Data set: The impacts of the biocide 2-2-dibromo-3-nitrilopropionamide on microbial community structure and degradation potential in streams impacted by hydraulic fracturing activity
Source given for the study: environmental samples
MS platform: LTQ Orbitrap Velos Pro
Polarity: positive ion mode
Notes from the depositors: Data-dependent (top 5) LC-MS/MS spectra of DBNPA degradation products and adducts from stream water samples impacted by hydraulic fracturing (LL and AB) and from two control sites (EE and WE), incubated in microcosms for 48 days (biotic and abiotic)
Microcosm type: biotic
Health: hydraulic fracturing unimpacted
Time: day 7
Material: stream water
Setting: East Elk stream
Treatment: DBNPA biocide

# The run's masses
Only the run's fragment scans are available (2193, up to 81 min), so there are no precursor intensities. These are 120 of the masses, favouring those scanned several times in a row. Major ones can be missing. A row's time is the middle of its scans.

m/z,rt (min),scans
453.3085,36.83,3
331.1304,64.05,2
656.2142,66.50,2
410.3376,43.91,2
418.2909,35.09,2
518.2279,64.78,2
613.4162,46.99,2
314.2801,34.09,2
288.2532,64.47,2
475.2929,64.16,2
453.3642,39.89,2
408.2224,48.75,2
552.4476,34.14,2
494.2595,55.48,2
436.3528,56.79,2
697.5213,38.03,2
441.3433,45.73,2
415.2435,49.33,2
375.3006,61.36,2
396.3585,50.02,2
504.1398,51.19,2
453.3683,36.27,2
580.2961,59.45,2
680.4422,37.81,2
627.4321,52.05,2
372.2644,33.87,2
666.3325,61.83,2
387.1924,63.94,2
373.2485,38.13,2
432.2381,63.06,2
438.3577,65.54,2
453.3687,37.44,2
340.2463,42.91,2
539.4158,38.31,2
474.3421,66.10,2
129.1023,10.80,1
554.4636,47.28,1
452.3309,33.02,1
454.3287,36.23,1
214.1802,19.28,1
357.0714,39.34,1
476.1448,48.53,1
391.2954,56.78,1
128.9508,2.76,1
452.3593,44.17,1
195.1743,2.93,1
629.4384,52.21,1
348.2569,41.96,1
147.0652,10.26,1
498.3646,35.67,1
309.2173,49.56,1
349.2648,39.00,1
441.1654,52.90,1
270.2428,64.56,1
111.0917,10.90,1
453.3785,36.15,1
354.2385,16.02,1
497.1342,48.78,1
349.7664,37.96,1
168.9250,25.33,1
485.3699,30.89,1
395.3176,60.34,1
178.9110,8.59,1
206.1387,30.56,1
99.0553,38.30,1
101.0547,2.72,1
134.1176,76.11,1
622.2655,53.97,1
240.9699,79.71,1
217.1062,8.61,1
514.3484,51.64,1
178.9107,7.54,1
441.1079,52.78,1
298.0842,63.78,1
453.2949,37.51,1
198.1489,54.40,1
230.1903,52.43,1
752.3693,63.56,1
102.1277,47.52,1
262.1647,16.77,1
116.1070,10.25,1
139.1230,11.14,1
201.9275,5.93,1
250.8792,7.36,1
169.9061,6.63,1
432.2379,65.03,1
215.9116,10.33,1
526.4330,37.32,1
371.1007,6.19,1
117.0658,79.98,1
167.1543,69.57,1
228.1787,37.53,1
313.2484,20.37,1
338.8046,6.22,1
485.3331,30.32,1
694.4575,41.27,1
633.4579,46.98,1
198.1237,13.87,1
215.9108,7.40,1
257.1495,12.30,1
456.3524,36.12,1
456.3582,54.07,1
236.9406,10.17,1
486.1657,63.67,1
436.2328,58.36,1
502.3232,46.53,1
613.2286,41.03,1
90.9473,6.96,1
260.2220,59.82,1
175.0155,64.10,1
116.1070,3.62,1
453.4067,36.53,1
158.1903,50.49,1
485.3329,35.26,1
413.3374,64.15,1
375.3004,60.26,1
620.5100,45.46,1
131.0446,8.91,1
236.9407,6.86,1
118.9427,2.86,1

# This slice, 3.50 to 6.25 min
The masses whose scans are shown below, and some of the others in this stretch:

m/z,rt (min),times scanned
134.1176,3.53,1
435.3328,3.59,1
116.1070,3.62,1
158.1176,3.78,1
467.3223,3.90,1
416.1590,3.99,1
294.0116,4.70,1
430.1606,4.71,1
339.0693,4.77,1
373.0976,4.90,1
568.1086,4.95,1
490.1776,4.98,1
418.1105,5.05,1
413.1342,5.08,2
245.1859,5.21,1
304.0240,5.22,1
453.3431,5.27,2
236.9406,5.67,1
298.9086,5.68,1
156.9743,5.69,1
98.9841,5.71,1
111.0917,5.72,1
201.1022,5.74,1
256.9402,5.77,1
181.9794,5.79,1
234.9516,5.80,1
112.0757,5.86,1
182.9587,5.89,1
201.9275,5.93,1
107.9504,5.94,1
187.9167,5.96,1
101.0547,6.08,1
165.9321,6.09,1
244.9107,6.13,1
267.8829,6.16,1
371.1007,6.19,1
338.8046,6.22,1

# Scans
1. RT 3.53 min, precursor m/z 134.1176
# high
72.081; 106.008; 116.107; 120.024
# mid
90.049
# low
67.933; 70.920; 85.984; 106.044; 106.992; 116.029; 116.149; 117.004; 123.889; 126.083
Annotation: Precursor loses H2O to 116.107. Tentative composition C6H16NO2+. The call may need more than this one scan. Confidence 0.84.

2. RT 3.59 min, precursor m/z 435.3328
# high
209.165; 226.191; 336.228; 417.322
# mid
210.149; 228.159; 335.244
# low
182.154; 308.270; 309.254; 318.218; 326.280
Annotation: Precursor loses H2O to 417.322. Candidate ion formulas, none certain: C24H43N4O3+ 0.89. If right, neutral C24H42N4O3, [M+H]+.

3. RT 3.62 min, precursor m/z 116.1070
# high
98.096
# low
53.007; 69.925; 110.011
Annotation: The ion is C6H14NO+. Confidence 1.00.

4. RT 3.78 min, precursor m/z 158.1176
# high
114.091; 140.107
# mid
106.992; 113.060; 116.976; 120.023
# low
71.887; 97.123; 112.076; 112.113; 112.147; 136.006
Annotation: Likely formula C8H15NO2 ([M+H]+, ion C8H16NO2+). Confidence 0.89.

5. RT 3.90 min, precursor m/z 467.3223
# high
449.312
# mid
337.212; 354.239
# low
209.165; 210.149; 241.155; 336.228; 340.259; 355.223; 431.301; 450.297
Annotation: The ion is C24H43N4O5+. Confidence 0.99.

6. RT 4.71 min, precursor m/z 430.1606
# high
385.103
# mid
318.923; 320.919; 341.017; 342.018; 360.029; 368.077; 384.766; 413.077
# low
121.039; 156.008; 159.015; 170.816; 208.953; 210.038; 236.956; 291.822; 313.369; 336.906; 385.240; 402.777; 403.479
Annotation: Precursor loses C2H7N to 385.103. Candidate ion formulas, none certain: C21H24N3O7+ 0.32.

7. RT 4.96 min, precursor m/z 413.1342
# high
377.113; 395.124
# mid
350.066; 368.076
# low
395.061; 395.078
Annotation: Precursor loses H2O to 395.124, 2 H2O to 377.113, C2H7N to 368.076. Candidate ion formulas, none certain: C21H21N2O7+ 0.62. If right, neutral C21H20N2O7, [M+H]+.

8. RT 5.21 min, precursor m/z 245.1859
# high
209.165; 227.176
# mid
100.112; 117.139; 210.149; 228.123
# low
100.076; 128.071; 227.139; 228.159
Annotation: Likely formula C12H24N2O3 ([M+H]+, ion C12H25N2O3+). Confidence 0.97.
Candidates for C12H24N2O3 [M+H]+, with the chance of each:
  6-(6-aminohexylamino)-6-oxohexanoic acid, NCCCCCCNC(=O)CCCCC(=O)O (in silico) (0.14)
  other (0.86)

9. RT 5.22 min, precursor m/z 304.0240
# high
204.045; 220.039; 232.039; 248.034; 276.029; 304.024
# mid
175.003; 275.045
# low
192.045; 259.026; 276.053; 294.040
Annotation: Likely metal adduct ion. Confidence 0.57.

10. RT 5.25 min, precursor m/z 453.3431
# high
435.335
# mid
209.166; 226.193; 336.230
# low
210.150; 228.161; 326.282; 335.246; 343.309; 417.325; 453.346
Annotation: Precursor loses H2O to 435.335. Tentatively O=C1CCCCC(=O)NCCCCCCNC(=O)CCCCC(=O)NCCCCCCN1 (C24H44N4O4, [M+H]+). Confidence 0.64.
Candidates for C24H44N4O4 [M+H]+, with the chance of each:
  O=C1CCCCC(=O)NCCCCCCNC(=O)CCCCC(=O)NCCCCCCN1 (0.64)
  O=C1CCCCCNC(=O)CCCCCNC(=O)CCCCCNC(=O)CCCCCN1 (0.08)
  other (0.28)

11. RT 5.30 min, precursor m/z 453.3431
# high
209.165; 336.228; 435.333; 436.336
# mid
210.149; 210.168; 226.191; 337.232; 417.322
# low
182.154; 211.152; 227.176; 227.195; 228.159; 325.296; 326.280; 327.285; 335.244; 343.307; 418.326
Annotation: The ion is C24H45N4O4+. Confidence 1.00.

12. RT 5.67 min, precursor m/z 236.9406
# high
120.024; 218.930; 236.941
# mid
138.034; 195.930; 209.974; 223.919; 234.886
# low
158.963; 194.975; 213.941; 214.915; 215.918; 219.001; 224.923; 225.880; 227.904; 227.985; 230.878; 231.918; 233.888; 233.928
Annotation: Likely inorganic or metal-containing ion. Confidence 0.80.

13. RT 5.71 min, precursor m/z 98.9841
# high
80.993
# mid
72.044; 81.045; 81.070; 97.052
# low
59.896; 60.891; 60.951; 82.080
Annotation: No annotation.

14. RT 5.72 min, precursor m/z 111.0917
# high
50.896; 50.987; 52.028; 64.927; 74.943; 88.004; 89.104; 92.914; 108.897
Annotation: Tentative composition C6H11N2+. Some main peaks are unassigned, so the spectrum may be mixed.

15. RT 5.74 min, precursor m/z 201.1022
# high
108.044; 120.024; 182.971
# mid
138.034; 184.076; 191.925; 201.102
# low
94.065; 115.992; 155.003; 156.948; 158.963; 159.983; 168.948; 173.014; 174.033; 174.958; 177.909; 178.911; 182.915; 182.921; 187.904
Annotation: Tentative composition C12H13N2O+. The call may need more than this one scan.

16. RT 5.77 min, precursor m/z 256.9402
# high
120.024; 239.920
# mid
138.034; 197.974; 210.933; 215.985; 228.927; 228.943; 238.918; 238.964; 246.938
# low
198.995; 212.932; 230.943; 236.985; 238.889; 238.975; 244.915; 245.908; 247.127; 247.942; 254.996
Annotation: Likely inorganic or metal-containing ion. Confidence 0.80.

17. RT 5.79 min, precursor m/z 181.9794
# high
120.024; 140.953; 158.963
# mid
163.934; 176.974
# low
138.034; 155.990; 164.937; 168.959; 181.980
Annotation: Likely inorganic or metal-containing ion. Confidence 0.80.

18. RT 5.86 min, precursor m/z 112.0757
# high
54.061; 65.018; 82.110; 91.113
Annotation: Tentative composition C6H10NO+. Some main peaks are unassigned, so the spectrum may be mixed.

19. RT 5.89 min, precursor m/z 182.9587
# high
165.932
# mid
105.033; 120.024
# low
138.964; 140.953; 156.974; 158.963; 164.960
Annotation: Likely inorganic or metal-containing ion. Confidence 0.80.

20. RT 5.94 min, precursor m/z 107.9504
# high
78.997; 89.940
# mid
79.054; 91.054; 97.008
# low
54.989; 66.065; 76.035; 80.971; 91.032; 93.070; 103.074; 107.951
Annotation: Precursor loses H2O to 89.940.

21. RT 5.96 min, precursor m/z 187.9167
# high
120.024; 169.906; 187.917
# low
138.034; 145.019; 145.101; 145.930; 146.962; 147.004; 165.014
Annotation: Likely inorganic or metal-containing ion. Confidence 0.80.

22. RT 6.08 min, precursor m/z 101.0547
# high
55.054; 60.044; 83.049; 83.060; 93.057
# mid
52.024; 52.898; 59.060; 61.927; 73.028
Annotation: Unknown.

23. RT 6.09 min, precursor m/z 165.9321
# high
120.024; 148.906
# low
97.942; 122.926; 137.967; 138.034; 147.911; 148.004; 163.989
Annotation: Precursor loses NH3 to 148.906. Tentative composition C3H5BrNS+. Confidence 0.54.

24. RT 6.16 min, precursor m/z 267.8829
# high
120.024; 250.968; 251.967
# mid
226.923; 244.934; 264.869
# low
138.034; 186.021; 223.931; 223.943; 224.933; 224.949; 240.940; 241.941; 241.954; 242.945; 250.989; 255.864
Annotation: Likely inorganic or metal-containing ion. Confidence 0.80.

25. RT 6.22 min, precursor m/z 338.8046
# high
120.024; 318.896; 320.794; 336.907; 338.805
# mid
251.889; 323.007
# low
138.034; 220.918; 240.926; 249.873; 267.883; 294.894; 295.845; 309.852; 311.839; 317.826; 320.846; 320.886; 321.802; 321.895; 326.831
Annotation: Likely inorganic or metal-containing ion. Confidence 0.80.

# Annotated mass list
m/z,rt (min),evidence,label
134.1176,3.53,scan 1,tentatively C6H16NO2+
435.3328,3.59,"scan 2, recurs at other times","unassigned (perhaps background, or a peak's tail)"
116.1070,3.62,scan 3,C6H14NO+
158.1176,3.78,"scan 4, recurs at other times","probably C8H15NO2 [M+H]+ (perhaps background, or a peak's tail)"
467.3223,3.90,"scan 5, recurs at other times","C24H43N4O5+ (perhaps background, or a peak's tail)"
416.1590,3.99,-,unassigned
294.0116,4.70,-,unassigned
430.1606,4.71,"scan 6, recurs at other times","unassigned (perhaps background, or a peak's tail)"
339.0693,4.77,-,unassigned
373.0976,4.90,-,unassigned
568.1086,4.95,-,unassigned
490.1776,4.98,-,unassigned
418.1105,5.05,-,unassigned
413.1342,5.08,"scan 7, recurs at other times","unassigned (perhaps background, or a peak's tail)"
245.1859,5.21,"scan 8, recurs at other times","probably C12H24N2O3 [M+H]+ (perhaps background, or a peak's tail)"
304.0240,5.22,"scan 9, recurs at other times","probably a metal adduct ion (perhaps background, or a peak's tail)"
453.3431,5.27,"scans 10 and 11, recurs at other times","tentatively O=C1CCCCC(=O)NCCCCCCNC(=O)CCCCC(=O)NCCCCCCN1, C24H44N4O4 [M+H]+, usually a lab contaminant (perhaps background, or a peak's tail)"
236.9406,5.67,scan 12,probably an inorganic or metal-containing ion
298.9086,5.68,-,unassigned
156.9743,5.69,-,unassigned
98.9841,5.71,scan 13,unassigned
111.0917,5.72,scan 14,tentatively C6H11N2+ (the spectrum may be mixed)
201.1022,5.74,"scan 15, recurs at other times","tentatively C12H13N2O+ (perhaps background, or a peak's tail)"
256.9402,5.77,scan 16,probably an inorganic or metal-containing ion
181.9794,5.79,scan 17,probably an inorganic or metal-containing ion
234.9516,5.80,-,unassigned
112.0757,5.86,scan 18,tentatively C6H10NO+ (the spectrum may be mixed)
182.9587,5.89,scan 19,probably an inorganic or metal-containing ion
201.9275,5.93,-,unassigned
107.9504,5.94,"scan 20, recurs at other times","unassigned (perhaps background, or a peak's tail)"
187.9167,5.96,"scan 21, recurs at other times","probably an inorganic or metal-containing ion (perhaps background, or a peak's tail)"
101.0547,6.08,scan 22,unassigned
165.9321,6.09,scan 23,tentatively C3H5BrNS+
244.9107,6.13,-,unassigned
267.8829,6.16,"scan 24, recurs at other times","probably an inorganic or metal-containing ion (perhaps background, or a peak's tail)"
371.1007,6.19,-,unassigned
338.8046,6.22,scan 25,probably an inorganic or metal-containing ion